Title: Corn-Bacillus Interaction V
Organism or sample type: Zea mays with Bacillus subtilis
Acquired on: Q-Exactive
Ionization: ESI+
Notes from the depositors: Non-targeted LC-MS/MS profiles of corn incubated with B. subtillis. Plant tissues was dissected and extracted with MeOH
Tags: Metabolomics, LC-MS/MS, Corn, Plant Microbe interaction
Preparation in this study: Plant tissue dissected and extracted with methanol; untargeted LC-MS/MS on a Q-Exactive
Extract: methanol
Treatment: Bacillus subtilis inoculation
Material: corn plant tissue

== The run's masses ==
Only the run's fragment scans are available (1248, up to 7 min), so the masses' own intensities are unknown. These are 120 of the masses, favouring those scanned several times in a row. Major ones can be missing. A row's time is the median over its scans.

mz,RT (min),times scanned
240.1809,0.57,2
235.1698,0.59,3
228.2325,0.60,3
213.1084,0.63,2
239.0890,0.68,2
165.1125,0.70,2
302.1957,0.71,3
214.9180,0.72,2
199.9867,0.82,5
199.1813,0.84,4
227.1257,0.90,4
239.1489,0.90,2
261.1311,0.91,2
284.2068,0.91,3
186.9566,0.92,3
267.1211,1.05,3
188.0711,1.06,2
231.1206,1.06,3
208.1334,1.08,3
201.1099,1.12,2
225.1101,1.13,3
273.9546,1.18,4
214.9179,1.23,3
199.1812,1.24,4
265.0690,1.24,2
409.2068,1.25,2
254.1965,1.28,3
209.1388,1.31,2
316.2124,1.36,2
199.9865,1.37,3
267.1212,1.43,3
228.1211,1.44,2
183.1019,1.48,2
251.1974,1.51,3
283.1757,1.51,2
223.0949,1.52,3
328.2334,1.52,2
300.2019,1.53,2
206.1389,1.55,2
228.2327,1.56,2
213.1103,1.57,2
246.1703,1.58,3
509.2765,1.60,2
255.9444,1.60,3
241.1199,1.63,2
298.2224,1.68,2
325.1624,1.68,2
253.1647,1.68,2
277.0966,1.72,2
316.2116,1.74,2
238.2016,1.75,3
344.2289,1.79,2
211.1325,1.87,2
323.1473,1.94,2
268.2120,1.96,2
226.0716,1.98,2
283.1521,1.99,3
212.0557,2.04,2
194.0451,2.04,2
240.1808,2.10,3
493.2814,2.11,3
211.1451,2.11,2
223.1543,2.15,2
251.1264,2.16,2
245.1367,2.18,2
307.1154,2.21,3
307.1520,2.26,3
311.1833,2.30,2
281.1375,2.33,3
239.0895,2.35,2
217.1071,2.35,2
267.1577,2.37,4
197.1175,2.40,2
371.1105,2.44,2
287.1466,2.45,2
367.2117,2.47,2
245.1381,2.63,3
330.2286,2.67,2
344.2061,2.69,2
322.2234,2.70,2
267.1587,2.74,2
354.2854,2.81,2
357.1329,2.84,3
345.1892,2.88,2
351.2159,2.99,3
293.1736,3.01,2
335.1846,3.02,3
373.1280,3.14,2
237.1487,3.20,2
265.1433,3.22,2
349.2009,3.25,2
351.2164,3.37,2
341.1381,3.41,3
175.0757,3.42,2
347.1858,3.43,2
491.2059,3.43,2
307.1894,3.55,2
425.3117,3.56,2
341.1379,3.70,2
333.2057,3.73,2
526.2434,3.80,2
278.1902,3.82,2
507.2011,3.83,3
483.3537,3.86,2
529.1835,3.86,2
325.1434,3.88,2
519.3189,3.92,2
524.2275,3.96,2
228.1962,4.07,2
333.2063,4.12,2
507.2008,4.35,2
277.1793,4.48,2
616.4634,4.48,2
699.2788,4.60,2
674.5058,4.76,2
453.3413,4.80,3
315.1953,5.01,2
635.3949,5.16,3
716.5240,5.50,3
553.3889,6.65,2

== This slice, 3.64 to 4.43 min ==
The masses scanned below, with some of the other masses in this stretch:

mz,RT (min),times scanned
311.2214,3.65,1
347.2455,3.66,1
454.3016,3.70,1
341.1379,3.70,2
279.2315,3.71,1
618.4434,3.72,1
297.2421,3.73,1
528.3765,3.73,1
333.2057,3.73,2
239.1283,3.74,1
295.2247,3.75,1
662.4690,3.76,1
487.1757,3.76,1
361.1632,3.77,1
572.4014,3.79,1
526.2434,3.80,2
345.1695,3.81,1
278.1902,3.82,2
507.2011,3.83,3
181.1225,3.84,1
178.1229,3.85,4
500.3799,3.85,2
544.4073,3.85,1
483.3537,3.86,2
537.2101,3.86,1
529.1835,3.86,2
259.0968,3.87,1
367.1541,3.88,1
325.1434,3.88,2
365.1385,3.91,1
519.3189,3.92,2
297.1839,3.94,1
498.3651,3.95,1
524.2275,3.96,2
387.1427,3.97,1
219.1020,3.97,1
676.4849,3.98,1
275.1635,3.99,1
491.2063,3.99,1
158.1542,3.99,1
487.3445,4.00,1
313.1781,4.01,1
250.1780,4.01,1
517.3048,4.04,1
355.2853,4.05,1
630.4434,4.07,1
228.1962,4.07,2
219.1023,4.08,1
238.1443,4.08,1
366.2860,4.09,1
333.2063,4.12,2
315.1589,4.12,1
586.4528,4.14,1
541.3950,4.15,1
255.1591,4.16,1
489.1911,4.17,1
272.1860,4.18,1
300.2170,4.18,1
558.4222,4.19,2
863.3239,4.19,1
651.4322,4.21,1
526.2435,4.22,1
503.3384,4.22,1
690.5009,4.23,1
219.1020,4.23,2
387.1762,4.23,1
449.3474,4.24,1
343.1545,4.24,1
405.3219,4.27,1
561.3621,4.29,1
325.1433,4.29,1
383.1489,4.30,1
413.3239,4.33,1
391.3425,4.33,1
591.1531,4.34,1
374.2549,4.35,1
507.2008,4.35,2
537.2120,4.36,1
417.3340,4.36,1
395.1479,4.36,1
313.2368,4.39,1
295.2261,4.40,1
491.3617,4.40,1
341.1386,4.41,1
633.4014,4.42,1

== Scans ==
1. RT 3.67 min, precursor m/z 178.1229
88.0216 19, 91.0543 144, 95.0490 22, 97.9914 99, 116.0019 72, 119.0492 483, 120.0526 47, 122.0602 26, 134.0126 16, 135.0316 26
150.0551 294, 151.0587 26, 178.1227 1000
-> Composition C11H16NO+; not identified further.
Assigned peaks: 178.1227 = C11H16NO+ (precursor); 122.0602 = C7H8NO+ (loss of C4H8); 119.0492 = C8H7O+ (loss of C3H9N); 95.0490 = C6H7O+ (loss of C5H9N); 91.0543 = C7H7+ (loss of C4H9NO)

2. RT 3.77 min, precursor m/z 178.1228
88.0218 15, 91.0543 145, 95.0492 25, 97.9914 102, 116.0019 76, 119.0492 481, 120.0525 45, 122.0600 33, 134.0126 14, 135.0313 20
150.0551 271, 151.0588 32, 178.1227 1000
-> Composition C11H16NO+; not identified further.
Assigned peaks: 178.1227 = C11H16NO+ (precursor); 122.0600 = C7H8NO+ (loss of C4H8); 119.0492 = C8H7O+ (loss of C3H9N); 95.0492 = C6H7O+ (loss of C5H9N); 91.0543 = C7H7+ (loss of C4H9NO)

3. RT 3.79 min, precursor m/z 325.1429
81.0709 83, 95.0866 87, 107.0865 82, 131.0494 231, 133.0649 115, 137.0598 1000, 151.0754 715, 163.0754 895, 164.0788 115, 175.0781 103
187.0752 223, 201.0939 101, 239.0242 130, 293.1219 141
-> Composition C20H21O4+; not identified further.
Assigned peaks: 187.0752 = C12H11O2+ (loss of C8H10O2); 163.0754 = C10H11O2+ (loss of C10H10O2); 151.0754 = C9H11O2+ (loss of C11H10O2); 137.0598 = C8H9O2+ (loss of C12H12O2); 133.0649 = C9H9O+ (loss of C11H12O3); 131.0494 = C9H7O+ (loss of C11H14O3); 107.0865 = C8H11+; 81.0709 = C6H9+

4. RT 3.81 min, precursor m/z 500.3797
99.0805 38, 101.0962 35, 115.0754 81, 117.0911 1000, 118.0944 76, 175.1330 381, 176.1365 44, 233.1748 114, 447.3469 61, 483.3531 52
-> Likely PPG (8), CC(O)COC(C)COC(C)COC(C)COC(C)COC(C)COC(C)COC(C)CO (C24H50O9, [M+NH4]+). Likely class: Organooxygen compounds.
Assigned peaks: 483.3531 = C24H51O9+ (loss of NH3); 233.1748 = C12H25O4+; 175.1330 = C9H19O3+; 117.0911 = C6H13O2+; 115.0754 = C6H11O2+
Structure candidates for C24H50O9 [M+NH4]+, most likely first: PPG (8), CC(O)COC(C)COC(C)COC(C)COC(C)COC(C)COC(C)COC(C)CO (77%); OCCCOCCCOCCCOCCCOCCCOCCCOCCCOCCCO (5%); CC(O)COC(C)COC(C)COC(C)COCC(C)OCC(C)OCC(C)OCC(C)O (4%); something else (14%)

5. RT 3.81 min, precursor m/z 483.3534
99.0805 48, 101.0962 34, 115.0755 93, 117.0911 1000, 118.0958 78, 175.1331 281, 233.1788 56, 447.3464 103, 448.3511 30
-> Appears at about the same time as scan 4, and the two masses fit one molecule, C24H50O9, as [M+NH4]+ there and [M+H]+ here. [M+H]+ of C24H50O9; best candidate, uncertain: PPG (8), CC(O)COC(C)COC(C)COC(C)COC(C)COC(C)COC(C)COC(C)CO. Likely class: Organooxygen compounds.
Assigned peaks: 175.1331 = C9H19O3+; 117.0911 = C6H13O2+; 115.0755 = C6H11O2+; 99.0805 = C6H11O+
Structure candidates for C24H50O9 [M+H]+, most likely first: PPG (8), CC(O)COC(C)COC(C)COC(C)COC(C)COC(C)COC(C)COC(C)CO (62%); CC(O)COC(C)COC(C)COC(C)COCC(C)OCC(C)OCC(C)OCC(C)O (6%); OCCCOCCCOCCCOCCCOCCCOCCCOCCCOCCCO (6%); something else (26%)

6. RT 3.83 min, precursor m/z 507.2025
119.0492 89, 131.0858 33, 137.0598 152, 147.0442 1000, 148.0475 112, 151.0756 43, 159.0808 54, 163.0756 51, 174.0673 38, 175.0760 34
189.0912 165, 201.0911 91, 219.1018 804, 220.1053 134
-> Neutral formula C29H30O8 ([M+H]+); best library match Lariciresinol p-coumarate, SMILES COc1cc(CC2COC(c3ccc(O)c(OC)c3)C2COC(=O)C=Cc2ccc(O)cc2)ccc1O.
Assigned peaks: 219.1018 = C13H15O3+; 201.0911 = C13H13O2+; 189.0912 = C12H13O2+; 163.0756 = C10H11O2+; 159.0808 = C11H11O+; 151.0756 = C9H11O2+; 147.0442 = C9H7O2+ coumaroyl acylium; 137.0598 = C8H9O2+; 131.0858 = C10H11+; 119.0492 = C8H7O+

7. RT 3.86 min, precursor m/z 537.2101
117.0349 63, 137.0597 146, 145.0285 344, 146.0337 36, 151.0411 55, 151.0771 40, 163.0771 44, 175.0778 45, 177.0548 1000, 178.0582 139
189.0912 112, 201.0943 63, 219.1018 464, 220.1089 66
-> Composition C30H33O9+; not identified further.
Assigned peaks: 219.1018 = C13H15O3+; 189.0912 = C12H13O2+; 177.0548 = C10H9O3+; 145.0285 = C9H5O2+; 137.0597 = C8H9O2+

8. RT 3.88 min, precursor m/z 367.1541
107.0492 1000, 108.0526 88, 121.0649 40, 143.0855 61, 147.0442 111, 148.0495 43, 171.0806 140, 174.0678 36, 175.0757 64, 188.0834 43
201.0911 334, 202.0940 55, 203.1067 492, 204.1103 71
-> Tentative composition C22H23O5+.
Assigned peaks: 203.1067 = C13H15O2+ (loss of C9H8O3); 201.0911 = C13H13O2+ (loss of C9H10O3); 175.0757 = C11H11O2+ (loss of C11H12O3); 171.0806 = C12H11O+ (loss of C10H12O4); 147.0442 = C9H7O2+; 143.0855 = C11H11+; 107.0492 = C7H7O+

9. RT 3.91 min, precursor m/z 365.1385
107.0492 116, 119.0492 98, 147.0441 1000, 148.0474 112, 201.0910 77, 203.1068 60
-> Tentative composition C22H21O5+.
Assigned peaks: 203.1068 = C13H15O2+ (loss of C9H6O3); 201.0910 = C13H13O2+ (loss of C9H8O3); 147.0441 = C9H7O2+; 119.0492 = C8H7O+; 107.0492 = C7H7O+

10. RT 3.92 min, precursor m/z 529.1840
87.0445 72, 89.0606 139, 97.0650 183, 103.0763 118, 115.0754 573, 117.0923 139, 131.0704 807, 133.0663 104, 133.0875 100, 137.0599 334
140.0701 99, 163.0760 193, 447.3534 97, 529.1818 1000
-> Comes out with scan 6, and the two masses fit one molecule, C29H30O8, as [M+H]+ there and [M+Na]+ here. Tentatively Lariciresinol p-coumarate, COc1cc(CC2COC(c3ccc(O)c(OC)c3)C2COC(=O)C=Cc2ccc(O)cc2)ccc1O or a related isomer (C29H30O8, [M+Na]+). This ion alone may not settle the call.
Assigned peaks: 529.1818 = C29H30NaO8+ (precursor); 163.0760 = C10H11O2+; 137.0599 = C8H9O2+; 131.0704 = C6H11O3+; 115.0754 = C6H11O2+; 103.0763 = C5H11O2+; 97.0650 = C6H9O+; 87.0445 = C4H7O2+

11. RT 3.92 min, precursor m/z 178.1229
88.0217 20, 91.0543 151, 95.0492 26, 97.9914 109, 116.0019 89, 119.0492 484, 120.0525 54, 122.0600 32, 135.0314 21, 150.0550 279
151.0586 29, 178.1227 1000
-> Composition C11H16NO+; not identified further.
Assigned peaks: 178.1227 = C11H16NO+ (precursor); 122.0600 = C7H8NO+ (loss of C4H8); 119.0492 = C8H7O+ (loss of C3H9N); 95.0492 = C6H7O+ (loss of C5H9N); 91.0543 = C7H7+ (loss of C4H9NO)

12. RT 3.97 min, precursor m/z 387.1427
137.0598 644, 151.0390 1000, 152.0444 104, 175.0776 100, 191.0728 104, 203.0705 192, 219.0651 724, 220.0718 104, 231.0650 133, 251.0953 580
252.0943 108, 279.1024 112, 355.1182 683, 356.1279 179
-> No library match. Formula: undetermined.

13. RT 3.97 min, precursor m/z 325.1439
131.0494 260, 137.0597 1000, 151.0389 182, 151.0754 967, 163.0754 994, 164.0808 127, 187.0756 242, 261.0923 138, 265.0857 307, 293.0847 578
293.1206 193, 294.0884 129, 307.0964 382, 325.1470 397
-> Composition C20H21O4+; not identified further.
Assigned peaks: 325.1470 = C20H21O4+ (precursor); 265.0857 = C17H13O3+ (loss of C3H8O); 261.0923 = C18H13O2+; 187.0756 = C12H11O2+ (loss of C8H10O2); 163.0754 = C10H11O2+ (loss of C10H10O2); 151.0754 = C9H11O2+ (loss of C11H10O2); 151.0389 = C8H7O3+ (loss of C12H14O); 137.0597 = C8H9O2+ (loss of C12H12O2); 131.0494 = C9H7O+ (loss of C11H14O3)

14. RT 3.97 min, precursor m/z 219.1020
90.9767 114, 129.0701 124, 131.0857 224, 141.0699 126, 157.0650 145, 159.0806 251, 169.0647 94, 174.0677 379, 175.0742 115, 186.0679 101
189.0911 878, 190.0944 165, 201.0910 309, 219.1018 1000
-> Composition C13H15O3+; not identified further.
Assigned peaks: 219.1018 = C13H15O3+ (precursor); 201.0910 = C13H13O2+ (loss of H2O); 189.0911 = C12H13O2+ (loss of CH2O); 186.0679 = C12H10O2+•; 174.0677 = C11H10O2+•; 169.0647 = C12H9O+; 159.0806 = C11H11O+ (loss of C2H4O2); 157.0650 = C11H9O+ (loss of C2H6O2); 141.0699 = C11H9+ (loss of C2H6O3); 131.0857 = C10H11+ (loss of C3H4O3); 129.0701 = C10H9+ (loss of C3H6O3)

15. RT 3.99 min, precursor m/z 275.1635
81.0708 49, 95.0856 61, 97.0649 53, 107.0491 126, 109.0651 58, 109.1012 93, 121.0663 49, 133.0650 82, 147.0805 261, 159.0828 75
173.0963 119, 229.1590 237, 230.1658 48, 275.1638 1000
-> Ion C17H23O3+, likely [M+H]+ of C17H22O3; structure open.
Assigned peaks: 275.1638 = C17H23O3+ (precursor); 230.1658 = C16H22O+•; 229.1590 = C16H21O+ (loss of CH2O2); 173.0963 = C12H13O+ (loss of C5H10O2); 147.0805 = C10H11O+ (loss of C7H12O2); 133.0650 = C9H9O+ (loss of C8H14O2); 109.1012 = C8H13+ (loss of C9H10O3); 109.0651 = C7H9O+ (loss of C10H14O2); 107.0491 = C7H7O+ (loss of C10H16O2); 97.0649 = C6H9O+ (loss of C11H14O2); 95.0856 = C7H11+ (loss of C10H12O3); 81.0708 = C6H9+ (loss of C11H14O3)
Structure candidates for C17H22O3 [M+H]+, most likely first: Podocarpic acid, CC1(C(=O)O)CCCC2(C)c3cc(O)ccc3CCC12 (48%); CC1(C(=O)O)CCCC2(C)C3C=CC(=O)C=C3CCC12 (in silico) (3%); something else (49%)

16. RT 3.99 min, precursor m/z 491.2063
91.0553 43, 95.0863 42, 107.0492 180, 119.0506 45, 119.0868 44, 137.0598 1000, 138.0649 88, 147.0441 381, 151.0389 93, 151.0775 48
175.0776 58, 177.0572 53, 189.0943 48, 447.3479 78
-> Tentative composition C29H31O7+.
Assigned peaks: 151.0389 = C8H7O3+; 147.0441 = C9H7O2+; 137.0598 = C8H9O2+; 107.0492 = C7H7O+; 95.0863 = C7H11+

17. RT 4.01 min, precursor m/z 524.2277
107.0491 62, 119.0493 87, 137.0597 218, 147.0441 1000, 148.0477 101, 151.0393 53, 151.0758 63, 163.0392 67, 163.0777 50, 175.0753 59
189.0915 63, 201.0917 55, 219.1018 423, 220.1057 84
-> [M+NH4]+ of C29H30O8; probably Lariciresinol p-coumarate, COc1cc(CC2COC(c3ccc(O)c(OC)c3)C2COC(=O)C=Cc2ccc(O)cc2)ccc1O or a near isomer.
Assigned peaks: 219.1018 = C13H15O3+; 201.0917 = C13H13O2+; 189.0915 = C12H13O2+; 175.0753 = C11H11O2+; 163.0392 = C9H7O3+; 151.0758 = C9H11O2+; 151.0393 = C8H7O3+; 147.0441 = C9H7O2+; 137.0597 = C8H9O2+; 119.0493 = C8H7O+; 107.0491 = C7H7O+
Structure candidates for C29H30O8 [M+NH4]+, most likely first: Lariciresinol p-coumarate, COc1cc(CC2COC(c3ccc(O)c(OC)c3)C2COC(=O)C=Cc2ccc(O)cc2)ccc1O (30%); COc1ccc(C2OCC(Cc3ccc(O)c(OC)c3)C2COC(=O)C=Cc2ccc(O)cc2)cc1O (in silico) (3%); something else (67%)

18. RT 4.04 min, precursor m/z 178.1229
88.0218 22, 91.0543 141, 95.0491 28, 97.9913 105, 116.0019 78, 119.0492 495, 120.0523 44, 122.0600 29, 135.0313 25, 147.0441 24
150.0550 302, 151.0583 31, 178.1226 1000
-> Composition C11H16NO+; not identified further.
Assigned peaks: 178.1226 = C11H16NO+ (precursor); 122.0600 = C7H8NO+ (loss of C4H8); 119.0492 = C8H7O+ (loss of C3H9N); 95.0491 = C6H7O+ (loss of C5H9N); 91.0543 = C7H7+ (loss of C4H9NO)

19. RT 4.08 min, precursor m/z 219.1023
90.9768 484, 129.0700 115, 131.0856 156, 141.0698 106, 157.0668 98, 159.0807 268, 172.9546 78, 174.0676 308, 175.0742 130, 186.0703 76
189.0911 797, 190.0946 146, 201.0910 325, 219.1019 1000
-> Composition C13H15O3+; not identified further.
Assigned peaks: 219.1019 = C13H15O3+ (precursor); 201.0910 = C13H13O2+ (loss of H2O); 189.0911 = C12H13O2+ (loss of CH2O); 174.0676 = C11H10O2+•; 159.0807 = C11H11O+ (loss of C2H4O2); 141.0698 = C11H9+ (loss of C2H6O3); 131.0856 = C10H11+ (loss of C3H4O3); 129.0700 = C10H9+ (loss of C3H6O3)

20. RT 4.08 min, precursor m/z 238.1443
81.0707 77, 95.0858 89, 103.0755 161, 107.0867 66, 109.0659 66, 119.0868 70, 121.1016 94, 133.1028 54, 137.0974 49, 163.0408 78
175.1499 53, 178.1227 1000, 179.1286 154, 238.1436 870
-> Composition C13H20NO3+; not identified further.
Assigned peaks: 238.1436 = C13H20NO3+ (precursor); 178.1227 = C11H16NO+ (loss of C2H4O2); 121.1016 = C9H13+ (loss of C4H7NO3); 103.0755 = C5H11O2+ (loss of C8H9NO); 95.0858 = C7H11+ (loss of C6H9NO3); 81.0707 = C6H9+ (loss of C7H11NO3)

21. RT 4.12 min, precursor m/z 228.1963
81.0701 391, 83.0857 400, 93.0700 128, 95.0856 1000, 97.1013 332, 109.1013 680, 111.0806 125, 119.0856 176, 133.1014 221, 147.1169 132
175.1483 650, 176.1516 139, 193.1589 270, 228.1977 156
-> Composition C13H26NO2+; not identified further.
Assigned peaks: 228.1977 = C13H26NO2+ (precursor); 193.1589 = C13H21O+ (loss of H2O + NH3); 175.1483 = C13H19+ (loss of 2 H2O + NH3); 147.1169 = C11H15+; 133.1014 = C10H13+; 119.0856 = C9H11+; 111.0806 = C7H11O+ (loss of C6H15NO); 109.1013 = C8H13+ (loss of C5H13NO2); 97.1013 = C7H13+ (loss of C6H13NO2); 95.0856 = C7H11+ (loss of C6H15NO2); 93.0700 = C7H9+; 83.0857 = C6H11+ (loss of C7H15NO2); 81.0701 = C6H9+ (loss of C7H17NO2)

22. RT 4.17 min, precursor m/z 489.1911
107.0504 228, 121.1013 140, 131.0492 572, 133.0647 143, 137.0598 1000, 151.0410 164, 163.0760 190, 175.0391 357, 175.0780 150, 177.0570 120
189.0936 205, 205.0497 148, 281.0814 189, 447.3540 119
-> Composition C29H29O7+; not identified further.
Assigned peaks: 281.0814 = C17H13O4+; 205.0497 = C11H9O4+; 175.0391 = C10H7O3+; 163.0760 = C10H11O2+; 137.0598 = C8H9O2+; 133.0647 = C9H9O+; 131.0492 = C9H7O+; 121.1013 = C9H13+

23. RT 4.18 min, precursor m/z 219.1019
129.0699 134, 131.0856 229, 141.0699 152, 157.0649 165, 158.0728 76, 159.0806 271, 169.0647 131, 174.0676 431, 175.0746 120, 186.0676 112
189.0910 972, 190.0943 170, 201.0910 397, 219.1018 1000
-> Composition C13H15O3+; not identified further.
Assigned peaks: 219.1018 = C13H15O3+ (precursor); 201.0910 = C13H13O2+ (loss of H2O); 189.0910 = C12H13O2+ (loss of CH2O); 186.0676 = C12H10O2+•; 175.0746 = C11H11O2+ (loss of C2H4O); 174.0676 = C11H10O2+•; 169.0647 = C12H9O+; 159.0806 = C11H11O+ (loss of C2H4O2); 157.0649 = C11H9O+ (loss of C2H6O2); 141.0699 = C11H9+ (loss of C2H6O3); 131.0856 = C10H11+ (loss of C3H4O3); 129.0699 = C10H9+ (loss of C3H6O3)

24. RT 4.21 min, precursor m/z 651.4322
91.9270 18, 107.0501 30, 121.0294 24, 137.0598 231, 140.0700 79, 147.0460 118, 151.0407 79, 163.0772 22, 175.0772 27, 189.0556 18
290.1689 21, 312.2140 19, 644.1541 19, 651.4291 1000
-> Composition C31H64NaO12+; not identified further. This ion alone may not settle the call.

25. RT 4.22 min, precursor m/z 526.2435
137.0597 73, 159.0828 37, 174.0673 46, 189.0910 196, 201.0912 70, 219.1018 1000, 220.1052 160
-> Ion C29H36NO8+, likely [M+NH4]+ of C29H32O8; structure open.
Assigned peaks: 219.1018 = C13H15O3+; 201.0912 = C13H13O2+; 189.0910 = C12H13O2+; 137.0597 = C8H9O2+

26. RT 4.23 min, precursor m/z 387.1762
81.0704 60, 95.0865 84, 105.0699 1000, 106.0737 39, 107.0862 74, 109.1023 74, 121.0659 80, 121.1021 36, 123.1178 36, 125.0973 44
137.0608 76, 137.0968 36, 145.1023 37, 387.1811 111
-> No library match. Formula: undetermined. Small ions: 107.0862 C8H11+, 105.0699 C8H9+, 95.0865 C7H11+, 81.0704 C6H9+.

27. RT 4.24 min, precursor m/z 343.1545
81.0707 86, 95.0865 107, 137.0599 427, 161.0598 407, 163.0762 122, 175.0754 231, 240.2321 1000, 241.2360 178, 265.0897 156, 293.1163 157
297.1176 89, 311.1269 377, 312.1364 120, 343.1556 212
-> Tentative composition C20H23O5+.
Assigned peaks: 343.1556 = C20H23O5+ (precursor); 312.1364 = C19H20O4+•; 311.1269 = C19H19O4+ (loss of CH4O); 293.1163 = C19H17O3+; 175.0754 = C11H11O2+ (loss of C9H12O3); 163.0762 = C10H11O2+ (loss of C10H12O3); 161.0598 = C10H9O2+ (loss of C10H14O3); 137.0599 = C8H9O2+; 95.0865 = C7H11+; 81.0707 = C6H9+

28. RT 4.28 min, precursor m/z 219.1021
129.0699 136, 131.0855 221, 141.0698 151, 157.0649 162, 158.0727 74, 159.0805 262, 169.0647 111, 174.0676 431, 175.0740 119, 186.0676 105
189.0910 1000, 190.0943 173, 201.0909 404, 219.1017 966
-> Composition C13H15O3+; not identified further.
Assigned peaks: 219.1017 = C13H15O3+ (precursor); 201.0909 = C13H13O2+ (loss of H2O); 189.0910 = C12H13O2+ (loss of CH2O); 186.0676 = C12H10O2+•; 174.0676 = C11H10O2+•; 169.0647 = C12H9O+; 159.0805 = C11H11O+ (loss of C2H4O2); 157.0649 = C11H9O+ (loss of C2H6O2); 141.0698 = C11H9+ (loss of C2H6O3); 131.0855 = C10H11+ (loss of C3H4O3); 129.0699 = C10H9+ (loss of C3H6O3)

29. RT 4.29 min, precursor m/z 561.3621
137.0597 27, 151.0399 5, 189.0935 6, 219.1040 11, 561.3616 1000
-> Ion C27H54NaO10+, likely [M+Na]+ of C27H54O10; structure open. This ion alone may not settle the call.
Assigned peaks: 561.3616 = C27H54NaO10+ (precursor); 151.0399 = C8H7O3+; 137.0597 = C8H9O2+

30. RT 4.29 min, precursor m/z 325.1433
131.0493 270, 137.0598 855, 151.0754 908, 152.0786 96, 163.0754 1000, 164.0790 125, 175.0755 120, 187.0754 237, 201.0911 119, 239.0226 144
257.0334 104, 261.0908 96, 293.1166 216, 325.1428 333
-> Composition C20H21O4+; not identified further.
Assigned peaks: 325.1428 = C20H21O4+ (precursor); 293.1166 = C19H17O3+ (loss of CH4O); 261.0908 = C18H13O2+; 201.0911 = C13H13O2+ (loss of C7H8O2); 187.0754 = C12H11O2+ (loss of C8H10O2); 175.0755 = C11H11O2+ (loss of C9H10O2); 163.0754 = C10H11O2+ (loss of C10H10O2); 151.0754 = C9H11O2+ (loss of C11H10O2); 137.0598 = C8H9O2+ (loss of C12H12O2); 131.0493 = C9H7O+ (loss of C11H14O3)

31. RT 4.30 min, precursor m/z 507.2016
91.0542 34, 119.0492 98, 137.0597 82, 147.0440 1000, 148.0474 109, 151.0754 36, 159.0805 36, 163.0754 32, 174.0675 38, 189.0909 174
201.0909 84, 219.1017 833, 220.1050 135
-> Neutral formula C29H30O8 ([M+H]+); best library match Lariciresinol p-coumarate, SMILES c1(OC)cc(C2OCC(Cc3ccc(O)c(OC)c3)C2COC(=O)C=Cc2ccc(O)cc2)ccc1O.
Assigned peaks: 219.1017 = C13H15O3+; 201.0909 = C13H13O2+; 189.0909 = C12H13O2+; 163.0754 = C10H11O2+; 159.0805 = C11H11O+; 151.0754 = C9H11O2+; 147.0440 = C9H7O2+ coumaroyl acylium; 137.0597 = C8H9O2+; 119.0492 = C8H7O+; 91.0542 = C7H7+ benzyl/tropylium

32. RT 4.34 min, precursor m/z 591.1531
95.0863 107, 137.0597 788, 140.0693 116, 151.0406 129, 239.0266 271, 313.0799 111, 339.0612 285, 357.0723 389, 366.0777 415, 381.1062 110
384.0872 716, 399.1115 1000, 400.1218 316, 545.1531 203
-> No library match. Formula: undetermined. Small ions: 95.0863 C7H11+.

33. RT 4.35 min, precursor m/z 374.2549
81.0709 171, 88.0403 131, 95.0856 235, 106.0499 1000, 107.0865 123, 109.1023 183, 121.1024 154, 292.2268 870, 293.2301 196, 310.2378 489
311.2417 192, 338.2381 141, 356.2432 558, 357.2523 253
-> Ion C19H36NO6+, likely [M+H]+ of C19H35NO6; structure open.
Assigned peaks: 356.2432 = C19H34NO5+ (loss of H2O); 310.2378 = C18H32NO3+ (loss of CH2O2 + H2O); 292.2268 = C18H30NO2+; 107.0865 = C8H11+; 106.0499 = C3H8NO3+; 95.0856 = C7H11+; 88.0403 = C3H6NO2+; 81.0709 = C6H9+
Structure candidates for C19H35NO6 [M+H]+, most likely first: O=C(O)CCCCCCCCCCCCCCC(=O)NC(CO)C(=O)O (in silico) (20%); something else (80%)

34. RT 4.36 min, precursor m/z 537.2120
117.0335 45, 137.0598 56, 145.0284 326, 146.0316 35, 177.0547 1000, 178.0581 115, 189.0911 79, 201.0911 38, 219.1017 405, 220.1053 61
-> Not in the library, but it fragments like Lariciresinol p-coumarate (COc1cc(CC2COC(c3ccc(O)c(OC)c3)C2COC(=O)C=Cc2ccc(O)cc2)ccc1O) offset by +30.0106 = +CH2O. So [M+H]+ of C30H32O9. The link is tentative.
Assigned peaks: 219.1017 = C13H15O3+; 201.0911 = C13H13O2+; 189.0911 = C12H13O2+; 177.0547 = C10H9O3+; 137.0598 = C8H9O2+

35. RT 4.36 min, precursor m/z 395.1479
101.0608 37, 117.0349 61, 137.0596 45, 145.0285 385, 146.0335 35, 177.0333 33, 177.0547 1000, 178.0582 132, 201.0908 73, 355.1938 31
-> Ion C23H23O6+, likely [M+H]+ of C23H22O6; structure open. Likely class: Cinnamic acids and derivatives.
Assigned peaks: 201.0908 = C13H13O2+ (loss of C10H10O4); 177.0547 = C10H9O3+; 145.0285 = C9H5O2+; 137.0596 = C8H9O2+

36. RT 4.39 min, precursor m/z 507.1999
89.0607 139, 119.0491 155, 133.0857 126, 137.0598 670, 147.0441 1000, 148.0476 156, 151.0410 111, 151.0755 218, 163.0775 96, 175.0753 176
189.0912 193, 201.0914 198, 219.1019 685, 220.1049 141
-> Level 3: C29H30O8 | [M+H]+ | Lariciresinol p-coumarate or isomer | c1cc(C=CC(=O)OCC2C(Cc3ccc(O)c(OC)c3)COC2c2ccc(O)c(OC)c2)ccc1O. (Lignans, neolignans and related compounds > Furanoid lignans).
Assigned peaks: 219.1019 = C13H15O3+; 201.0914 = C13H13O2+; 189.0912 = C12H13O2+; 151.0755 = C9H11O2+; 147.0441 = C9H7O2+; 137.0598 = C8H9O2+; 119.0491 = C8H7O+

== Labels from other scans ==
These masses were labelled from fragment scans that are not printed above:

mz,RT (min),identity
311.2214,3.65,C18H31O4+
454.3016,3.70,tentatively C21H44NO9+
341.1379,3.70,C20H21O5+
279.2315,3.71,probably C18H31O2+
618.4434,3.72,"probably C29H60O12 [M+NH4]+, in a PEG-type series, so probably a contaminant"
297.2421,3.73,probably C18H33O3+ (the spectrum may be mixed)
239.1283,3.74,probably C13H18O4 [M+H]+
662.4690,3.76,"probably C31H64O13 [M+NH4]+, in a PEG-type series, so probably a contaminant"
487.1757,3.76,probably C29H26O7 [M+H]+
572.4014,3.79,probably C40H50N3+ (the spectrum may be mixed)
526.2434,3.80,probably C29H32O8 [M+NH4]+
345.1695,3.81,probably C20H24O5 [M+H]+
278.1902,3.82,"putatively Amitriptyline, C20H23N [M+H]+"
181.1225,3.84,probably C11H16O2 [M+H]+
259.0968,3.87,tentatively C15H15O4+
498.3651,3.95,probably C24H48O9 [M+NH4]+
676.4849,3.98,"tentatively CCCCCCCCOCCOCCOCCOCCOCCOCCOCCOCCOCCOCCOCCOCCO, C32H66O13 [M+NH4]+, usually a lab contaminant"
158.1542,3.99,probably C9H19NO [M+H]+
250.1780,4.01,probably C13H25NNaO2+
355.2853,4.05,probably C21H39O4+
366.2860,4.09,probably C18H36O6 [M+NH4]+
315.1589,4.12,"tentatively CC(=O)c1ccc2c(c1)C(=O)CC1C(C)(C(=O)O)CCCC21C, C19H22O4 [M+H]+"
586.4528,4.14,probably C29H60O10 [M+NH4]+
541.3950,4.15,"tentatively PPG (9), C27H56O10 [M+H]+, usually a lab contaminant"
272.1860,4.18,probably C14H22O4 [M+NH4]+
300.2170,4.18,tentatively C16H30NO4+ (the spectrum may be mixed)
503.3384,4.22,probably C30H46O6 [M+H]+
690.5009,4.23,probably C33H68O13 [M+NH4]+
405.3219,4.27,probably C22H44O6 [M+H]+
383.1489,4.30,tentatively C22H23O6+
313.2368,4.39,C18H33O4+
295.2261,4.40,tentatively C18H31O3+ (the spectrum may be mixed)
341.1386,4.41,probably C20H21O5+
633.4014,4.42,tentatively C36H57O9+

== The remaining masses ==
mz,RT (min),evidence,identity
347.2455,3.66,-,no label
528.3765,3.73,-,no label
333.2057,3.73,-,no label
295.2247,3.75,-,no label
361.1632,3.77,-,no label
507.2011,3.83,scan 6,"putatively Lariciresinol p-coumarate, C29H30O8 [M+H]+"
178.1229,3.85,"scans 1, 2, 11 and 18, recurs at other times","C11H16NO+ (perhaps background, or a peak's tail)"
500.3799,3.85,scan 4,"likely PPG (8), C24H50O9 [M+NH4]+, usually a lab contaminant"
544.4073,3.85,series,"likely a PEG-type polymer or detergent, in a series with steps of C2H4O"
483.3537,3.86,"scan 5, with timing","probably [M+H]+ of the molecule that gives 500.3799 (likely PPG (8)), usually a lab contaminant"
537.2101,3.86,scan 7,C30H33O9+
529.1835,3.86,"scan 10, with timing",probably [M+Na]+ of the molecule that gives 507.2011 (putatively Lariciresinol p-coumarate)
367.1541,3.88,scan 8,tentatively C22H23O5+
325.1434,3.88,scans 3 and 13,C20H21O4+
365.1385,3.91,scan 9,tentatively C22H21O5+
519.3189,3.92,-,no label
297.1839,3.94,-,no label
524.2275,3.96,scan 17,"likely Lariciresinol p-coumarate or an isomer, C29H30O8 [M+NH4]+"
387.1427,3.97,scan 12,no label
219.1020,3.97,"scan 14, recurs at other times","C13H15O3+ (perhaps background, or a peak's tail)"
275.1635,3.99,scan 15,probably C17H22O3 [M+H]+
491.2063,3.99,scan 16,tentatively C29H31O7+
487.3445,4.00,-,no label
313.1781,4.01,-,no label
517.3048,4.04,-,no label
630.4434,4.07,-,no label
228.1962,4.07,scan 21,C13H26NO2+
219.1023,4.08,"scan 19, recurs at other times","C13H15O3+ (perhaps background, or a peak's tail)"
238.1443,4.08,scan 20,C13H20NO3+
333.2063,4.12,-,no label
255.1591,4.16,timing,probably [M+H]+ of the molecule that gives 272.1860 (C14H22O4)
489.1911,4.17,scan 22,C29H29O7+
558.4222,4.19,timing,"probably [M+NH4]+ of the molecule that gives 541.3950 (tentatively PPG (9)), usually a lab contaminant"
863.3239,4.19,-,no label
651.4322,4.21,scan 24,probably C31H64NaO12+
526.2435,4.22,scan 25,probably C29H32O8 [M+NH4]+
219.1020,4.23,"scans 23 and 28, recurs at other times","C13H15O3+ (perhaps background, or a peak's tail)"
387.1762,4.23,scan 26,no label
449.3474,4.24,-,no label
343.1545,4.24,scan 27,tentatively C20H23O5+
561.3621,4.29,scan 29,probably C27H54O10 [M+Na]+
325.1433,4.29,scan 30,C20H21O4+
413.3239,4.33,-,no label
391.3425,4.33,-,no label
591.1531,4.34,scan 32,no label
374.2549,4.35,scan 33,probably C19H35NO6 [M+H]+
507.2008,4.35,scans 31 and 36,"putatively Lariciresinol p-coumarate, C29H30O8 [M+H]+"
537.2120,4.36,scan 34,probably C30H32O9 [M+H]+
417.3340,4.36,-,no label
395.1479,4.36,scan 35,probably C23H22O6 [M+H]+
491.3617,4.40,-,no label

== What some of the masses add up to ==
- At 3.83 min, 2 masses probably come from one molecule, putatively Lariciresinol p-coumarate (C29H30O8): 507.2011 [M+H]+ and 529.1835 [M+Na]+.
- At 3.85 min, 2 masses probably come from one molecule, likely PPG (8) (C24H50O9), usually a lab contaminant: 500.3799 [M+NH4]+ and 483.3537 [M+H]+.
- At 4.15 min, 2 masses probably come from one molecule, tentatively PPG (9) (C27H56O10), usually a lab contaminant: 541.3950 [M+H]+ and 558.4222 [M+NH4]+.
- At 4.18 min, 2 masses probably come from one molecule, C14H22O4: 272.1860 [M+NH4]+ and 255.1591 [M+H]+.